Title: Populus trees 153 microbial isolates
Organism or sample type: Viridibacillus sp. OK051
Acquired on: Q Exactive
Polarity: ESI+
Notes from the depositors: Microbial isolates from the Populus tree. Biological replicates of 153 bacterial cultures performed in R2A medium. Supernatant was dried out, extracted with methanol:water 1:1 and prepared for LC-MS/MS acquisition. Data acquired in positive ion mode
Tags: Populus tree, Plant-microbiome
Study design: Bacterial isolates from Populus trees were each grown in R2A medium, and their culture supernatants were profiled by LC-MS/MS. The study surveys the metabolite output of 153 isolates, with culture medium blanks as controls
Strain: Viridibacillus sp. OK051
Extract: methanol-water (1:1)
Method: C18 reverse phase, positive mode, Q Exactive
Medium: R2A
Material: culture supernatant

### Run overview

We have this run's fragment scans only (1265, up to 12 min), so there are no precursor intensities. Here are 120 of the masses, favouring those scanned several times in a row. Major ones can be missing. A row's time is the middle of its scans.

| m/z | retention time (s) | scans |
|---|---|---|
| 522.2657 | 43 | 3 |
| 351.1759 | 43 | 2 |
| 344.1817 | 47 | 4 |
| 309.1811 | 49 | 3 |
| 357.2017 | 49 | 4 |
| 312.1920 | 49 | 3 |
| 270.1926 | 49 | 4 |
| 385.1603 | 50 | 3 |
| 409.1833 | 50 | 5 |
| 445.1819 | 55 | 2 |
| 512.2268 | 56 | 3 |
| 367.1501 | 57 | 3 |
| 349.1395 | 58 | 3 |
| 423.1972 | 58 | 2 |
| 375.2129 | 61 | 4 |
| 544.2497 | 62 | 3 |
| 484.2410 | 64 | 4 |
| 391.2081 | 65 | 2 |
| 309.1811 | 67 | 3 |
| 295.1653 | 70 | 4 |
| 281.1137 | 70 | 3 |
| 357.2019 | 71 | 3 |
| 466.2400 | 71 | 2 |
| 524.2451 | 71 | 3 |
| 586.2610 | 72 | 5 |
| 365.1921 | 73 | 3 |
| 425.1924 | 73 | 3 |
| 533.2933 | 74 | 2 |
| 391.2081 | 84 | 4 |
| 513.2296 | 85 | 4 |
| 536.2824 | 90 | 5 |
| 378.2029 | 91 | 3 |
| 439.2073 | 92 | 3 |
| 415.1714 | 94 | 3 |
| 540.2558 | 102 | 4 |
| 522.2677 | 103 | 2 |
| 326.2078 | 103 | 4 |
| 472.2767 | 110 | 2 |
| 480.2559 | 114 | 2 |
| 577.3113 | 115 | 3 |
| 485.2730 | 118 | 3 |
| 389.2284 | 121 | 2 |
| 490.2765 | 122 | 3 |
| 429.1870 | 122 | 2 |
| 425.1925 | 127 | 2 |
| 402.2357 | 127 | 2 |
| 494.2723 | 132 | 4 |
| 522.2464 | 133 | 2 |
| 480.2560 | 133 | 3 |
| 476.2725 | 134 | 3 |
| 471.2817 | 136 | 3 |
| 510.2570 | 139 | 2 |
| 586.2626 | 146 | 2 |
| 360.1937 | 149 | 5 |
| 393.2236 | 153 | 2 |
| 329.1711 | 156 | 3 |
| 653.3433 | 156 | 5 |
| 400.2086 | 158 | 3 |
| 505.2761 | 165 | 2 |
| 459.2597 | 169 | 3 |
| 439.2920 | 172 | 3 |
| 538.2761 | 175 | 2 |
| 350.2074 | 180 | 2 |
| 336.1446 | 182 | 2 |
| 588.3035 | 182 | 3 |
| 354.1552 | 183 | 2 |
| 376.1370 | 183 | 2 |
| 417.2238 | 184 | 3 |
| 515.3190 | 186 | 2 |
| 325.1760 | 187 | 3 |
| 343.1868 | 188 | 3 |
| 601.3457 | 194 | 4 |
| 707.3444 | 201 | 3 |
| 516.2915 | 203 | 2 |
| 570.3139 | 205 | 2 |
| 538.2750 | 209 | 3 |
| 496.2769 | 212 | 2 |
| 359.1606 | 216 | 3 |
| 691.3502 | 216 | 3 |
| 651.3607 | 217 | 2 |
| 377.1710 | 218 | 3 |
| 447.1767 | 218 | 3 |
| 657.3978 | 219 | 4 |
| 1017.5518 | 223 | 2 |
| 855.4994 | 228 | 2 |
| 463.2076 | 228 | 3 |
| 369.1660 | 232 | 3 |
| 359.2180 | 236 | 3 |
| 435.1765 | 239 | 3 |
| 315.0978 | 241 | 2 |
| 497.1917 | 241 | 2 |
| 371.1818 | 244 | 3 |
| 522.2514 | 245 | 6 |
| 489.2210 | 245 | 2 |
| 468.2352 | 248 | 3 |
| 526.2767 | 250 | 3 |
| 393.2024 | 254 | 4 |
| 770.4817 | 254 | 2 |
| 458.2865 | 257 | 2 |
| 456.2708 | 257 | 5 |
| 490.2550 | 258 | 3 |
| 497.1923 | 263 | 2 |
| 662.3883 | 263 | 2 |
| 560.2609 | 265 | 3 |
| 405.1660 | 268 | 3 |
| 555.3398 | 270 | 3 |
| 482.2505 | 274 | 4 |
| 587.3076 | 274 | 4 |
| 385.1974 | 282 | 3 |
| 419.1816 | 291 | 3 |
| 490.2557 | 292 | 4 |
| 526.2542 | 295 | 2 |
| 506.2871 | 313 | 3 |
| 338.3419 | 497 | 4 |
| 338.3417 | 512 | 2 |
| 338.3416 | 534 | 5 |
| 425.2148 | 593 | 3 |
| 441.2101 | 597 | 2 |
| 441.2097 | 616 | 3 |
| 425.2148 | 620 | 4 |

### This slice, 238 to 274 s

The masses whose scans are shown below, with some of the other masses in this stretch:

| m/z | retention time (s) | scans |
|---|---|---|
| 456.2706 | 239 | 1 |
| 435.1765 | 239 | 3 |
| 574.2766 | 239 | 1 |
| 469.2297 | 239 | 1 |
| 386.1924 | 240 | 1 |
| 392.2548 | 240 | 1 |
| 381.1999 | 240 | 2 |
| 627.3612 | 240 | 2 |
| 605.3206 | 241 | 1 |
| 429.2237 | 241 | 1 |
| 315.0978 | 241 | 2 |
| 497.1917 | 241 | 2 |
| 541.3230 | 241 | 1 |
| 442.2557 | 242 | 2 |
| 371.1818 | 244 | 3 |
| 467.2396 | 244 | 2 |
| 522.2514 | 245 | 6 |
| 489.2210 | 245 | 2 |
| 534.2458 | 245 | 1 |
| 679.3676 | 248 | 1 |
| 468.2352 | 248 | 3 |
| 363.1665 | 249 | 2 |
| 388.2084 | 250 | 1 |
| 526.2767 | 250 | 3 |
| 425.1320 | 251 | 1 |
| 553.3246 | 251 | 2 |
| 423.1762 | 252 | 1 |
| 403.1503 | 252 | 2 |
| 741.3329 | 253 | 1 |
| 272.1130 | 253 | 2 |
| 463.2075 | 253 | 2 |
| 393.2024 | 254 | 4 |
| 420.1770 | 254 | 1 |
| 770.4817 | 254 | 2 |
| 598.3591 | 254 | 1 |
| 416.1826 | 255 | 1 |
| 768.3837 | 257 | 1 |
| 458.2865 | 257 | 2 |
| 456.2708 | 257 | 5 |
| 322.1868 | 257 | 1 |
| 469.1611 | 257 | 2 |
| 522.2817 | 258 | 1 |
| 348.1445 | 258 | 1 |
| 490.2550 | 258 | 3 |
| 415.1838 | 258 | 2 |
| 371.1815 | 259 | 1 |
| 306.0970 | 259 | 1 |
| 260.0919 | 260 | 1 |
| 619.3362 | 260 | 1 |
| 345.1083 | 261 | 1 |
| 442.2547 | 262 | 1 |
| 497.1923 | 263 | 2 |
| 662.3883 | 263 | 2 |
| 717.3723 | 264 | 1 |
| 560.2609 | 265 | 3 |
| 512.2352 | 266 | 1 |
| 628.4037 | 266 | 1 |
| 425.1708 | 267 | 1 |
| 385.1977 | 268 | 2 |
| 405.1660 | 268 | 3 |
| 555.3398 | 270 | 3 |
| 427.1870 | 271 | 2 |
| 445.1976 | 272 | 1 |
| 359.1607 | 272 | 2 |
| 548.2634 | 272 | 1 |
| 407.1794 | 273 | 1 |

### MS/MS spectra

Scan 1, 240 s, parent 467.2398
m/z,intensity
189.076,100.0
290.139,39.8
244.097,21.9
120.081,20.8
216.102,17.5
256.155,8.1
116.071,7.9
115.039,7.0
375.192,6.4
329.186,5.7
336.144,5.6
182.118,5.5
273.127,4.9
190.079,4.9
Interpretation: C23H35N2O8+; most likely C23H34N2O8 as [M+H]+. No structure assigned. (p = 0.91).
Peak formulas, by exact mass: m/z 375.192 C20H27N2O5+ loss of C3H8O3; m/z 336.144 C17H22NO6+; m/z 329.186 C19H25N2O3+; m/z 290.139 C16H20NO4+; m/z 273.127 C20H17O+; m/z 256.155 C13H22NO4+; m/z 244.097 C14H14NO3+; m/z 216.102 C13H14NO2+; m/z 189.076 C8H13O5+; m/z 182.118 C10H16NO2+; m/z 116.071 C5H10NO2+; m/z 115.039 C5H7O3+

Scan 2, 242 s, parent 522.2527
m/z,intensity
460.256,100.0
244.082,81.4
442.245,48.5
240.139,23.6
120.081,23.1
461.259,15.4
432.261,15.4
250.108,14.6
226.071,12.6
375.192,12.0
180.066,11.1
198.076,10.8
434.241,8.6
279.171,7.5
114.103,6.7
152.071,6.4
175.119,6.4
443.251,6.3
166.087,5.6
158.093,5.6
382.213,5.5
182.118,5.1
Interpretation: Low-mass fragments fit 158.093 C6H12N3O2+, 152.071 C8H10NO2+, 114.103 C5H12N3+. Formula: undetermined. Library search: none.

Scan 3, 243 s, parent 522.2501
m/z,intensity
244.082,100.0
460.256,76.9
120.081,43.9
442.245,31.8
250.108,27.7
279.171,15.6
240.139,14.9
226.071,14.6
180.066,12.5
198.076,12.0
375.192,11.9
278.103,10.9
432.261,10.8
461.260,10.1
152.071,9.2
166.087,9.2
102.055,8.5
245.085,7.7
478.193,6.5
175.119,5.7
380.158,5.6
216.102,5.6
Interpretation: Low-mass fragments fit 152.071 C8H10NO2+, 102.055 C4H8NO2+. Formula: undetermined. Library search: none.

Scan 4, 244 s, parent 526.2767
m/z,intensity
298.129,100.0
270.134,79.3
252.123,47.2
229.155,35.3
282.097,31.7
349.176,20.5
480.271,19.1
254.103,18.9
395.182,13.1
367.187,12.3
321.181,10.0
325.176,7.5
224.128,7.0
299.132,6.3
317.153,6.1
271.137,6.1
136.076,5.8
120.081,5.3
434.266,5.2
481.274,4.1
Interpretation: Best ion formula, uncertain: C25H40N3O9+. Another ion of the same compound would help confirm this. (p = 0.60).
Peak formulas, by exact mass: m/z 480.271 C24H38N3O7+ loss of CH2O2; m/z 434.266 C23H36N3O5+ loss of C2H4O4; m/z 395.182 C19H27N2O7+; m/z 367.187 C18H27N2O6+; m/z 349.176 C18H25N2O5+; m/z 325.176 C16H25N2O5+; m/z 321.181 C17H25N2O4+; m/z 317.153 C22H21O2+; m/z 298.129 C14H20NO6+; m/z 282.097 C13H16NO6+; m/z 270.134 C13H20NO5+; m/z 254.103 C12H16NO5+; m/z 252.123 C13H18NO4+; m/z 229.155 C11H21N2O3+; m/z 224.128 C12H18NO3+

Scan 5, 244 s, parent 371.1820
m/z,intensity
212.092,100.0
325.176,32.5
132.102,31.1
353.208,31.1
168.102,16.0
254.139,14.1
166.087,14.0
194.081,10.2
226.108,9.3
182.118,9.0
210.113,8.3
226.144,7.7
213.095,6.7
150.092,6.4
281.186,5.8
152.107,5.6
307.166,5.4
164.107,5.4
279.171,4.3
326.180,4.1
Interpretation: C17H27N2O7+; most likely C17H26N2O7 as [M+H]+. No structure assigned. (p = 0.99). Class: Carboxylic acids and derivatives.
Peak formulas, by exact mass: m/z 325.176 C16H25N2O5+ loss of CH2O2; m/z 307.166 C16H23N2O4+ loss of CH2O2 + H2O; m/z 281.186 C15H25N2O3+ loss of C2H2O4; m/z 279.171 C15H23N2O3+ loss of C2H4O4; m/z 254.139 C13H20NO4+; m/z 226.144 C12H20NO3+; m/z 226.108 C11H16NO4+; m/z 212.092 C10H14NO4+; m/z 210.113 C11H16NO3+; m/z 194.081 C10H12NO3+; m/z 182.118 C10H16NO2+; m/z 168.102 C9H14NO2+; m/z 166.087 C9H12NO2+; m/z 164.107 C10H14NO+; m/z 152.107 C9H14NO+; m/z 150.092 C9H12NO+; m/z 132.102 C6H14NO2+

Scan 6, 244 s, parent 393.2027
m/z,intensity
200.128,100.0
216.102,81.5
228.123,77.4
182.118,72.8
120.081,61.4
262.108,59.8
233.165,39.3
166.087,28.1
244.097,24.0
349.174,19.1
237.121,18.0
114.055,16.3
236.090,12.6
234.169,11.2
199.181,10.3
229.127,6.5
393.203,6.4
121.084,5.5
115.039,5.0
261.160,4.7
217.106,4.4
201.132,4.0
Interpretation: C20H29N2O6+; most likely C20H28N2O6 as [M+H]+. No structure assigned. (p = 0.99).
Peak formulas, by exact mass: m/z 393.203 C20H29N2O6+ precursor; m/z 262.108 C14H16NO4+; m/z 261.160 C15H21N2O2+; m/z 244.097 C14H14NO3+; m/z 233.165 C14H21N2O+; m/z 228.123 C11H18NO4+; m/z 216.102 C13H14NO2+; m/z 200.128 C10H18NO3+; m/z 199.181 C11H23N2O+; m/z 182.118 C10H16NO2+; m/z 166.087 C9H12NO2+; m/z 115.039 C5H7O3+; m/z 114.055 C5H8NO2+

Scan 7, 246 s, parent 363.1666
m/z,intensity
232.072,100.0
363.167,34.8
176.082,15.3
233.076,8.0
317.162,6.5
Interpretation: Best ion formula, uncertain: C17H23N4O5+. (p = 0.69).
Peak formulas, by exact mass: m/z 363.167 C17H23N4O5+ precursor; m/z 317.162 C16H21N4O3+ loss of CH2O2; m/z 232.072 C11H10N3O3+; m/z 176.082 C9H10N3O+

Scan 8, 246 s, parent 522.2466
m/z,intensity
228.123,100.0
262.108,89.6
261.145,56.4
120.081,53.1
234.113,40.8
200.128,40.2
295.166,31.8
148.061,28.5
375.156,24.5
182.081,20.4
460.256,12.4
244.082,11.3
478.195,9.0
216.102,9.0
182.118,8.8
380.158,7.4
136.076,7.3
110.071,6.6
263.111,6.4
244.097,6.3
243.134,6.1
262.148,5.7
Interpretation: Low-mass fragments fit 148.061 C5H10NO4+, 110.071 C5H8N3+. Formula: undetermined. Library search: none.

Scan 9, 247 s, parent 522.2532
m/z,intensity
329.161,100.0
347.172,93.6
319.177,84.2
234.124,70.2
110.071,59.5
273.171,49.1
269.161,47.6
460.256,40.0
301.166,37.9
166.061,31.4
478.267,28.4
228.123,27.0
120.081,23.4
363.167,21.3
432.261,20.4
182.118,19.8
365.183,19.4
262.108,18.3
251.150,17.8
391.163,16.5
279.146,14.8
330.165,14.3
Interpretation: Low-mass fragments fit 110.071 C5H8N3+. Often a marker: 110.071 (histidine immonium); isomers are possible. Formula: undetermined. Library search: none.

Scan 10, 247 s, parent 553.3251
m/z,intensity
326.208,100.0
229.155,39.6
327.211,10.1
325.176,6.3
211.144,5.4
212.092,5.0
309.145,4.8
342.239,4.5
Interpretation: C27H45N4O8+; most likely C27H44N4O8 as [M+H]+. No structure assigned. (p = 0.95). Class: Polypeptides.
Peak formulas, by exact mass: m/z 342.239 C17H32N3O4+; m/z 326.208 C16H28N3O4+; m/z 325.176 C16H25N2O5+; m/z 309.145 C15H21N2O5+; m/z 229.155 C11H21N2O3+; m/z 212.092 C10H14NO4+; m/z 211.144 C11H19N2O2+

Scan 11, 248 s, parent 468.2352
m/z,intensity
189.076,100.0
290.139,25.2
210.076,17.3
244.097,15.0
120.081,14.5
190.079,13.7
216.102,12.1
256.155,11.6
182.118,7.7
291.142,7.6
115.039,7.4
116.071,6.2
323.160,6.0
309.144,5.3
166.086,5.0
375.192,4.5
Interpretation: Best ion formula, uncertain: C22H34N3O8+. A better scan would help confirm this. (p = 0.51).
Peak formulas, by exact mass: m/z 375.192 C20H27N2O5+ loss of C2H7NO3; m/z 323.160 C16H23N2O5+; m/z 309.144 C15H21N2O5+; m/z 290.139 C16H20NO4+; m/z 256.155 C13H22NO4+; m/z 244.097 C14H14NO3+; m/z 216.102 C13H14NO2+; m/z 210.076 C10H12NO4+; m/z 189.076 C8H13O5+; m/z 182.118 C10H16NO2+; m/z 166.086 C9H12NO2+; m/z 116.071 C5H10NO2+; m/z 115.039 C5H7O3+

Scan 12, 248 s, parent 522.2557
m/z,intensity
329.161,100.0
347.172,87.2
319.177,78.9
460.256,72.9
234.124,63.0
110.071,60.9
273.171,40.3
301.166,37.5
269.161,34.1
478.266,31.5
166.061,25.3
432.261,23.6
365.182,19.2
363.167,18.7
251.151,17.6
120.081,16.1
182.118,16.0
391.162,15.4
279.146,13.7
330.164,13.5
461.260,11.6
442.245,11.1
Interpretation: Mass differences fit CO2 to 478.266, C8H13NO5 to 319.177. Low-mass fragments fit 110.071 C5H8N3+. Often a marker: 110.071 (histidine immonium); isomers are possible. Formula: undetermined. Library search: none.

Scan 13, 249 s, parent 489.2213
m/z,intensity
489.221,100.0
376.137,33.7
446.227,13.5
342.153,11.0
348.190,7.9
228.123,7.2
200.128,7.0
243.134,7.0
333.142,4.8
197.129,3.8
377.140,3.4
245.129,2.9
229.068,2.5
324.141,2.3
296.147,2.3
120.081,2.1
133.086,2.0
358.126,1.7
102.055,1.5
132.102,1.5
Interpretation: Appears at about the same time as scan 1, and the two masses fit one molecule, C23H34N2O8, as [M+H]+ there and [M+Na]+ here. That would make the ion C23H34N2NaO8+.
Peak formulas, by exact mass: m/z 489.221 C23H34N2NaO8+ precursor; m/z 376.137 C17H23NNaO7+; m/z 358.126 C17H21NNaO6+; m/z 342.153 C14H25NNaO7+; m/z 333.142 C15H22N2NaO5+; m/z 324.141 C14H23NNaO6+; m/z 296.147 C13H23NNaO5+; m/z 245.129 C14H17N2O2+; m/z 243.134 C11H19N2O4+; m/z 229.068 C8H14NaO6+; m/z 228.123 C11H18NO4+; m/z 200.128 C10H18NO3+; m/z 197.129 C10H17N2O2+; m/z 133.086 C6H13O3+; m/z 132.102 C6H14NO2+; m/z 102.055 C4H8NO2+

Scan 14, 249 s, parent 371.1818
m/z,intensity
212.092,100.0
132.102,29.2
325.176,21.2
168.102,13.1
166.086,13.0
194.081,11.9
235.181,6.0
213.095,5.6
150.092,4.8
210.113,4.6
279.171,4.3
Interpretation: The ion is C17H27N2O7+. (p = 0.99). Class: Carboxylic acids and derivatives.
Peak formulas, by exact mass: m/z 325.176 C16H25N2O5+ loss of CH2O2; m/z 279.171 C15H23N2O3+ loss of C2H4O4; m/z 235.181 C14H23N2O+; m/z 212.092 C10H14NO4+; m/z 210.113 C11H16NO3+; m/z 194.081 C10H12NO3+; m/z 168.102 C9H14NO2+; m/z 166.086 C9H12NO2+; m/z 150.092 C9H12NO+; m/z 132.102 C6H14NO2+

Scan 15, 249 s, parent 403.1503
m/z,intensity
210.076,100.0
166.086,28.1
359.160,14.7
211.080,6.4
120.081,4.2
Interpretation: C20H23N2O7+; most likely C20H22N2O7 as [M+H]+. No structure assigned. (p = 0.89). Class: Carboxylic acids and derivatives.
Peak formulas, by exact mass: m/z 359.160 C19H23N2O5+ loss of CO2; m/z 210.076 C10H12NO4+; m/z 166.086 C9H12NO2+

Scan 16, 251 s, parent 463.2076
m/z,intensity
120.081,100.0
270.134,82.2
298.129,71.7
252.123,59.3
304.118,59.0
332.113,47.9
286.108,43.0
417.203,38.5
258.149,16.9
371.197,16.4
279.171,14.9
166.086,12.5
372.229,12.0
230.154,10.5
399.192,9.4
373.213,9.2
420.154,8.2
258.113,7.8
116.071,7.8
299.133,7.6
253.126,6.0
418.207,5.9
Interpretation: C23H31N2O8+; most likely C23H30N2O8 as [M+H]+. No structure assigned. (p = 0.93). Class: Carboxylic acids and derivatives.
Peak formulas, by exact mass: m/z 417.203 C22H29N2O6+ loss of CH2O2; m/z 399.192 C22H27N2O5+ loss of CH2O2 + H2O; m/z 373.213 C21H29N2O4+ loss of C2H2O4; m/z 371.197 C21H27N2O4+ loss of C2H4O4; m/z 332.113 C17H18NO6+; m/z 304.118 C16H18NO5+; m/z 298.129 C14H20NO6+; m/z 286.108 C16H16NO4+; m/z 279.171 C15H23N2O3+; m/z 270.134 C13H20NO5+; m/z 258.149 C16H20NO2+; m/z 258.113 C15H16NO3+; m/z 252.123 C13H18NO4+; m/z 230.154 C15H20NO+; m/z 166.086 C9H12NO2+; m/z 116.071 C5H10NO2+

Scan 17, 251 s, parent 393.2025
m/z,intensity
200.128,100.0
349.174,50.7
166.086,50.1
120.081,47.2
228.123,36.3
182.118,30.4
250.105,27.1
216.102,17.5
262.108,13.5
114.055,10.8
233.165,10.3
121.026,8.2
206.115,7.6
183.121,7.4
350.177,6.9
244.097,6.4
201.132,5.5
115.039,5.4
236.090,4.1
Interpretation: C20H29N2O6+; most likely C20H28N2O6 as [M+H]+. No structure assigned. (p = 0.98). Class: Carboxylic acids and derivatives.
Peak formulas, by exact mass: m/z 262.108 C14H16NO4+; m/z 244.097 C14H14NO3+; m/z 233.165 C14H21N2O+; m/z 228.123 C11H18NO4+; m/z 216.102 C13H14NO2+; m/z 200.128 C10H18NO3+; m/z 182.118 C10H16NO2+; m/z 166.086 C9H12NO2+; m/z 115.039 C5H7O3+; m/z 114.055 C5H8NO2+

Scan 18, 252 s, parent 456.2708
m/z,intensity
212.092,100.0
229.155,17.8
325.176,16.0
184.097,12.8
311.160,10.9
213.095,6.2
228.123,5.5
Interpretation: C22H38N3O7+; most likely C22H37N3O7 as [M+H]+. No structure assigned. (p = 0.92).
Peak formulas, by exact mass: m/z 325.176 C16H25N2O5+; m/z 311.160 C15H23N2O5+; m/z 229.155 C11H21N2O3+; m/z 228.123 C11H18NO4+; m/z 212.092 C10H14NO4+; m/z 184.097 C9H14NO3+

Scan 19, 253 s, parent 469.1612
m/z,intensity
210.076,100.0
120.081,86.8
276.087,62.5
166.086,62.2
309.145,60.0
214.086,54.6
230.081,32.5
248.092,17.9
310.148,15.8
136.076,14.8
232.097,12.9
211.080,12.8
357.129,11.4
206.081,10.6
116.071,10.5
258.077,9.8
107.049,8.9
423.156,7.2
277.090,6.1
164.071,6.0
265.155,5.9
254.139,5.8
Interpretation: Low-mass fragments fit 116.071 C5H10NO2+, 107.049 C7H7O+. Formula: undetermined. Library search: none.

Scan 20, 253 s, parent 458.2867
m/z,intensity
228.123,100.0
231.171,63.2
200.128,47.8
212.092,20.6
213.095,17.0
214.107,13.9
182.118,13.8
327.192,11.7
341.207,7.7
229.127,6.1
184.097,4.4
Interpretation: C22H40N3O7+; most likely C22H39N3O7 as [M+H]+. No structure assigned. (p = 0.85). Class: Carboxylic acids and derivatives.
Peak formulas, by exact mass: m/z 341.207 C17H29N2O5+; m/z 327.192 C16H27N2O5+; m/z 231.171 C11H23N2O3+; m/z 228.123 C11H18NO4+; m/z 214.107 C10H16NO4+; m/z 212.092 C10H14NO4+; m/z 200.128 C10H18NO3+; m/z 184.097 C9H14NO3+; m/z 182.118 C10H16NO2+

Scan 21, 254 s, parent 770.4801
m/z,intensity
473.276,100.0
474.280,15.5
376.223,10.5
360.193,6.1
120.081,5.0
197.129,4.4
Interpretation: C40H64N7O8+; most likely C40H63N7O8 as [M+H]+. No structure assigned. (p = 0.96). Class: Polypeptides.
Peak formulas, by exact mass: m/z 473.276 C25H37N4O5+; m/z 197.129 C10H17N2O2+
Possible structures for C40H63N7O8 [M+H]+ (probability): CC(C)CC(NC(=O)C(Cc1ccccc1)NC(=O)C1CCCN1C(=O)C1CCCN1C(=O)C(NC(=O)C(NC(=O)C(N)C(C)C)C(C)C)C(C)C)C(=O)O (in silico) 0.15; other 0.85

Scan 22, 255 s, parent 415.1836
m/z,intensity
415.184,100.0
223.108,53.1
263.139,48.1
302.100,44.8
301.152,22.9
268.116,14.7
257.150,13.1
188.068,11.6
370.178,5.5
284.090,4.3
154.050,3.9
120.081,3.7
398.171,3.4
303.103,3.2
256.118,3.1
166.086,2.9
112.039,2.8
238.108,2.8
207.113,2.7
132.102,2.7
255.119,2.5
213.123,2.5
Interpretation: Comes out with scan 6, and the two masses fit one molecule, C20H28N2O6, as [M+H]+ there and [M+Na]+ here. So this ion is probably C20H28N2NaO6+.
Peak formulas, by exact mass: m/z 415.184 C20H28N2NaO6+ precursor; m/z 302.100 C14H17NNaO5+; m/z 301.152 C15H22N2NaO3+; m/z 284.090 C14H15NNaO4+; m/z 268.116 C11H19NNaO5+; m/z 263.139 C14H19N2O3+; m/z 257.150 C12H21N2O4+; m/z 256.118 C12H18NO5+; m/z 238.108 C12H16NO4+; m/z 223.108 C11H15N2O3+; m/z 213.123 C10H17N2O3+; m/z 207.113 C11H15N2O2+; m/z 188.068 C9H11NNaO2+; m/z 166.086 C9H12NO2+; m/z 154.050 C7H8NO3+; m/z 132.102 C6H14NO2+; m/z 112.039 C5H6NO2+

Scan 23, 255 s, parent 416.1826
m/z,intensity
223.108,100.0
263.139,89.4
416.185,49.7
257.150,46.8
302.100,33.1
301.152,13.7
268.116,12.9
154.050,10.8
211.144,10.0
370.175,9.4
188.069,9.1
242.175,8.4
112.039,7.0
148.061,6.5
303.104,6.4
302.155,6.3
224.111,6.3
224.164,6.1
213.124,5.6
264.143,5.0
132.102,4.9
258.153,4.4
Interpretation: Best ion formula, uncertain: C21H26N3O6+. (p = 0.57).
Peak formulas, by exact mass: m/z 416.185 C21H26N3O6+ precursor; m/z 370.175 C20H24N3O4+ loss of CH2O2; m/z 263.139 C14H19N2O3+; m/z 257.150 C12H21N2O4+; m/z 224.164 C13H22NO2+; m/z 223.108 C11H15N2O3+; m/z 213.124 C10H17N2O3+; m/z 211.144 C11H19N2O2+; m/z 154.050 C7H8NO3+; m/z 148.061 C5H10NO4+; m/z 132.102 C6H14NO2+; m/z 112.039 C5H6NO2+

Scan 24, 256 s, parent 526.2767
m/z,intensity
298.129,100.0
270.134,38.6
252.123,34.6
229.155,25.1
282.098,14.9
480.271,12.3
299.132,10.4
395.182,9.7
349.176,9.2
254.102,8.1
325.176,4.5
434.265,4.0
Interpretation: Mass differences fit CH2O2 to 480.271. Ranked ion formulas (unconfirmed): C26H44N3O4S2+ 0.64. The first would be C26H43N3O4S2 as [M+H]+. Under C26H44N3O4S2+: peaks explained: 480.271 C25H42N3O2S2+, 434.265 C24H40N3S2+, 395.182 C20H31N2O2S2+, 349.176 C19H29N2S2+, 325.176 C17H29N2S2+, 298.129 C15H24NOS2+, 282.098 C14H20NOS2+, 270.134 C14H24NS2+, 254.102 C13H20NS2+, 252.123 C13H18NO4+, 229.155 C11H21N2O3+. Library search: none.

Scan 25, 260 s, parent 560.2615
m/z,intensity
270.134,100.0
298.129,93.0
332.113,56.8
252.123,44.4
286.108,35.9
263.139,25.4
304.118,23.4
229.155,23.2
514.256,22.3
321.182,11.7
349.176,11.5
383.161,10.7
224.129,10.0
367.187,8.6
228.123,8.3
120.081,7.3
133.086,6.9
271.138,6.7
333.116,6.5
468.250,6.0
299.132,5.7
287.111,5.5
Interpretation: C28H38N3O9+; most likely C28H37N3O9 as [M+H]+. No structure assigned. (p = 0.89).
Peak formulas, by exact mass: m/z 514.256 C27H36N3O7+ loss of CH2O2; m/z 468.250 C26H34N3O5+ loss of C2H4O4; m/z 383.161 C21H23N2O5+; m/z 367.187 C18H27N2O6+; m/z 349.176 C18H25N2O5+; m/z 332.113 C17H18NO6+; m/z 321.182 C17H25N2O4+; m/z 304.118 C16H18NO5+; m/z 298.129 C14H20NO6+; m/z 286.108 C16H16NO4+; m/z 270.134 C13H20NO5+; m/z 263.139 C14H19N2O3+; m/z 252.123 C13H18NO4+; m/z 229.155 C11H21N2O3+; m/z 228.123 C11H18NO4+; m/z 224.129 C12H18NO3+; m/z 133.086 C6H13O3+

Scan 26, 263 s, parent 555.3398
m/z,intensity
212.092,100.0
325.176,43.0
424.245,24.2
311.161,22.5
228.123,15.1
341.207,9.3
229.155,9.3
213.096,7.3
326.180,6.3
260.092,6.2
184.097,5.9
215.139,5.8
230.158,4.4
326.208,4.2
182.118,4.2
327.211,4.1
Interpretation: C27H47N4O8+; most likely C27H46N4O8 as [M+H]+. No structure assigned. A better scan would help confirm this. (p = 0.78).
Peak formulas, by exact mass: m/z 424.245 C21H34N3O6+; m/z 341.207 C17H29N2O5+; m/z 326.208 C16H28N3O4+; m/z 325.176 C16H25N2O5+; m/z 311.161 C15H23N2O5+; m/z 260.092 C14H14NO4+; m/z 229.155 C11H21N2O3+; m/z 228.123 C11H18NO4+; m/z 215.139 C10H19N2O3+; m/z 212.092 C10H14NO4+; m/z 184.097 C9H14NO3+; m/z 182.118 C10H16NO2+

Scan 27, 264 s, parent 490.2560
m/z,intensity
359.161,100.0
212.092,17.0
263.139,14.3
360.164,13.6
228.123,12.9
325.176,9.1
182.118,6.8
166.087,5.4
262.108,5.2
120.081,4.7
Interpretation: C25H36N3O7+; most likely C25H35N3O7 as [M+H]+. No structure assigned. (p = 0.89).
Peak formulas, by exact mass: m/z 359.161 C19H23N2O5+; m/z 325.176 C16H25N2O5+; m/z 263.139 C14H19N2O3+; m/z 262.108 C14H16NO4+; m/z 228.123 C11H18NO4+; m/z 212.092 C10H14NO4+; m/z 182.118 C10H16NO2+; m/z 166.087 C9H12NO2+

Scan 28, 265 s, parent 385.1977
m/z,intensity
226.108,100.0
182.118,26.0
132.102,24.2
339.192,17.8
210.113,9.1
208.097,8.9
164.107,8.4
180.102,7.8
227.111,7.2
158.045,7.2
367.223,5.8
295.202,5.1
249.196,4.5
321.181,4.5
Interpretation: C18H29N2O7+; most likely C18H28N2O7 as [M+H]+. No structure assigned. (p = 0.86). Class: Carboxylic acids and derivatives.
Peak formulas, by exact mass: m/z 339.192 C17H27N2O5+ loss of CH2O2; m/z 321.181 C17H25N2O4+ loss of CH2O2 + H2O; m/z 295.202 C16H27N2O3+ loss of C2H2O4; m/z 249.196 C15H25N2O+; m/z 226.108 C11H16NO4+; m/z 210.113 C11H16NO3+; m/z 208.097 C11H14NO3+; m/z 182.118 C10H16NO2+; m/z 180.102 C10H14NO2+; m/z 164.107 C10H14NO+; m/z 158.045 C6H8NO4+; m/z 132.102 C6H14NO2+

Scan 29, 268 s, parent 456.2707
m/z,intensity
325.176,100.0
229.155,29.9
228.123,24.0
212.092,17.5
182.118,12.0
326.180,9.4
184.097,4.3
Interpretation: C22H38N3O7+; most likely C22H37N3O7 as [M+H]+. No structure assigned. (p = 0.89). Class: Carboxylic acids and derivatives.
Peak formulas, by exact mass: m/z 325.176 C16H25N2O5+; m/z 229.155 C11H21N2O3+; m/z 228.123 C11H18NO4+; m/z 212.092 C10H14NO4+; m/z 184.097 C9H14NO3+; m/z 182.118 C10H16NO2+

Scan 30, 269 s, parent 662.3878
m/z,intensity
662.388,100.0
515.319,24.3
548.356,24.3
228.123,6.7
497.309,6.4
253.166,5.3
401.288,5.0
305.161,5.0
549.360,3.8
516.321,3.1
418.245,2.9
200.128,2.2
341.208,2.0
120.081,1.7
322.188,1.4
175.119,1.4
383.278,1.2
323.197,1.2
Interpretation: Formula: undetermined. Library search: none.

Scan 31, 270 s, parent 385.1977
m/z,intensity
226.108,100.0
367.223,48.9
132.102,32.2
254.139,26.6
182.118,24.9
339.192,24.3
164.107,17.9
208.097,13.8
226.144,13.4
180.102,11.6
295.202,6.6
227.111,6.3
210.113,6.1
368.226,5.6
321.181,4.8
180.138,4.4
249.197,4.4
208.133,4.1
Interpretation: C18H29N2O7+; most likely C18H28N2O7 as [M+H]+. No structure assigned. (p = 0.85). Class: Carboxylic acids and derivatives.
Peak formulas, by exact mass: m/z 339.192 C17H27N2O5+ loss of CH2O2; m/z 321.181 C17H25N2O4+ loss of CH2O2 + H2O; m/z 295.202 C16H27N2O3+ loss of C2H2O4; m/z 254.139 C13H20NO4+; m/z 249.197 C15H25N2O+; m/z 226.144 C12H20NO3+; m/z 226.108 C11H16NO4+; m/z 210.113 C11H16NO3+; m/z 208.133 C12H18NO2+; m/z 208.097 C11H14NO3+; m/z 182.118 C10H16NO2+; m/z 180.138 C11H18NO+; m/z 180.102 C10H14NO2+; m/z 164.107 C10H14NO+; m/z 132.102 C6H14NO2+

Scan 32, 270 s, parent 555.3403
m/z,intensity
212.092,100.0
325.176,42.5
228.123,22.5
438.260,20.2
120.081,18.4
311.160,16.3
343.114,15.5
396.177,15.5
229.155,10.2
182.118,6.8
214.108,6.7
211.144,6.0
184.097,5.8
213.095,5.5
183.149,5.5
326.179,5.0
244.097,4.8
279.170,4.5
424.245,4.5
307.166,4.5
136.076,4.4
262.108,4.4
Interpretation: Best ion formula, uncertain: C27H47N4O8+. (p = 0.88).
Peak formulas, by exact mass: m/z 438.260 C22H36N3O6+; m/z 424.245 C21H34N3O6+; m/z 396.177 C18H26N3O7+; m/z 343.114 C14H19N2O8+; m/z 325.176 C16H25N2O5+; m/z 311.160 C15H23N2O5+; m/z 307.166 C16H23N2O4+; m/z 279.170 C15H23N2O3+; m/z 262.108 C14H16NO4+; m/z 244.097 C14H14NO3+; m/z 229.155 C11H21N2O3+; m/z 228.123 C11H18NO4+; m/z 214.108 C10H16NO4+; m/z 212.092 C10H14NO4+; m/z 211.144 C11H19N2O2+; m/z 184.097 C9H14NO3+; m/z 183.149 C10H19N2O+; m/z 182.118 C10H16NO2+

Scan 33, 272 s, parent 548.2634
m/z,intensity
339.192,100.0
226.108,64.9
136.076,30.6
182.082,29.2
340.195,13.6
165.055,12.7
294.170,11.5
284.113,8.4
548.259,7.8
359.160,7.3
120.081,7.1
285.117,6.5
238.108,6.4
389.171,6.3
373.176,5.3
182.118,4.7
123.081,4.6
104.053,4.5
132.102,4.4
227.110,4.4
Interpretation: Ranked ion formulas (unconfirmed): C24H42N3O9S+ 0.23. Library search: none.

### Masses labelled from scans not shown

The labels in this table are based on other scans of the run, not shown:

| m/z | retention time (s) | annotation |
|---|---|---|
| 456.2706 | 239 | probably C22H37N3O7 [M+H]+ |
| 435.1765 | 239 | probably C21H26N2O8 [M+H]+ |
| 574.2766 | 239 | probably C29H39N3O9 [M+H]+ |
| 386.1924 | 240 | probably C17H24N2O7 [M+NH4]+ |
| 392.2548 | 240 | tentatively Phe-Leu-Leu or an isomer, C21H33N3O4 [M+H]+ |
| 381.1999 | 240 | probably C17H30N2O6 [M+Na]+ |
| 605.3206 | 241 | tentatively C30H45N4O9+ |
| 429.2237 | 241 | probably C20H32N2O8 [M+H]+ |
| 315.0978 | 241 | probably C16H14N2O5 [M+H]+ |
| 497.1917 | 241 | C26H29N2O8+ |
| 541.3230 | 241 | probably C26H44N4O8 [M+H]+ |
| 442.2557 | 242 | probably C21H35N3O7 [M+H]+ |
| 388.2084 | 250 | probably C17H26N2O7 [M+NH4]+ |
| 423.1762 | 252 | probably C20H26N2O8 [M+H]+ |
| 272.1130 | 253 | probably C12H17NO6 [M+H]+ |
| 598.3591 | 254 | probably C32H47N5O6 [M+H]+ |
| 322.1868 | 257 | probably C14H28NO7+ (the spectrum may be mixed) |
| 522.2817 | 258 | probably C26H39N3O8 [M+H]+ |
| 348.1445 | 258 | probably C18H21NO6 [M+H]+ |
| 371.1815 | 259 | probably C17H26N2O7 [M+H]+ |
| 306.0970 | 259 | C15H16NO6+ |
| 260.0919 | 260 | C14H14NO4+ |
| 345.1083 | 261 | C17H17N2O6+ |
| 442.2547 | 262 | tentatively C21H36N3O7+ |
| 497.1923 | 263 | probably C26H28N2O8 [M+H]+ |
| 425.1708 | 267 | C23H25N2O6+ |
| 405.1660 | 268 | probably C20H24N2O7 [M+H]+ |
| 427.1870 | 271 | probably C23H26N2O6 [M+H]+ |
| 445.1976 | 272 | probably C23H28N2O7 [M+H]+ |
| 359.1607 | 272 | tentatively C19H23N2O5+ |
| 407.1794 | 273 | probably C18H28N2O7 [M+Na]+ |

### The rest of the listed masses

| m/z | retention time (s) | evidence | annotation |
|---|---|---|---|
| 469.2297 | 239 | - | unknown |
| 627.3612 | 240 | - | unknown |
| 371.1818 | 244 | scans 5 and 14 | probably C17H26N2O7 [M+H]+ |
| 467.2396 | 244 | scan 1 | probably C23H34N2O8 [M+H]+ |
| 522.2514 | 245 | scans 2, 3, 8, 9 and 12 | unknown |
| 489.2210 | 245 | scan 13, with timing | probably [M+Na]+ of the molecule that gives 467.2396 (C23H34N2O8) |
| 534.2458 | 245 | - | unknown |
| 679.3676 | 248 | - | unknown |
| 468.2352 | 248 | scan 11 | tentatively C22H34N3O8+ |
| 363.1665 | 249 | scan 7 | tentatively C17H23N4O5+ |
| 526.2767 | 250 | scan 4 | tentatively C25H40N3O9+ |
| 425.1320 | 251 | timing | probably [M+Na]+ of the molecule that gives 403.1503 (C20H22N2O7) |
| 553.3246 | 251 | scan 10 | probably C27H44N4O8 [M+H]+ |
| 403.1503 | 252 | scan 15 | probably C20H22N2O7 [M+H]+ |
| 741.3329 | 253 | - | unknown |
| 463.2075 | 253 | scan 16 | probably C23H30N2O8 [M+H]+ |
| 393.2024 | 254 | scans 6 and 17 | probably C20H28N2O6 [M+H]+ |
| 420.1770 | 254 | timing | probably [M+NH4]+ of the molecule that gives 403.1503 (C20H22N2O7) |
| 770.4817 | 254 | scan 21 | probably C40H63N7O8 [M+H]+ |
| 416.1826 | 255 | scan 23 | tentatively C21H26N3O6+ |
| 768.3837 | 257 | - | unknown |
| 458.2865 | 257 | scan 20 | probably C22H39N3O7 [M+H]+ |
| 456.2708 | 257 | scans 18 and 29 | probably C22H37N3O7 [M+H]+ |
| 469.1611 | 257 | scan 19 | unknown |
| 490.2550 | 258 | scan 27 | probably C25H35N3O7 [M+H]+ |
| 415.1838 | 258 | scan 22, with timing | probably [M+Na]+ of the molecule that gives 393.2024 (C20H28N2O6) |
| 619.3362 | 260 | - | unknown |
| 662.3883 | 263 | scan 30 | unknown |
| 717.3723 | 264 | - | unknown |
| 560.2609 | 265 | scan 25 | probably C28H37N3O9 [M+H]+ |
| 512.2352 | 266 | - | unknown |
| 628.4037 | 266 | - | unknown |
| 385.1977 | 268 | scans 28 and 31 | probably C18H28N2O7 [M+H]+ |
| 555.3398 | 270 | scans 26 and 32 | probably C27H46N4O8 [M+H]+ |
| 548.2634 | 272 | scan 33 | unknown |

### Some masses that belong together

- At 244 s, 2 masses probably come from one molecule, C23H34N2O8: 467.2396 [M+H]+ and 489.2210 [M+Na]+.
- At 252 s, 3 masses probably come from one molecule, C20H22N2O7: 403.1503 [M+H]+, 425.1320 [M+Na]+ and 420.1770 [M+NH4]+.
- At 254 s, 2 masses probably come from one molecule, C20H28N2O6: 393.2024 [M+H]+ and 415.1838 [M+Na]+.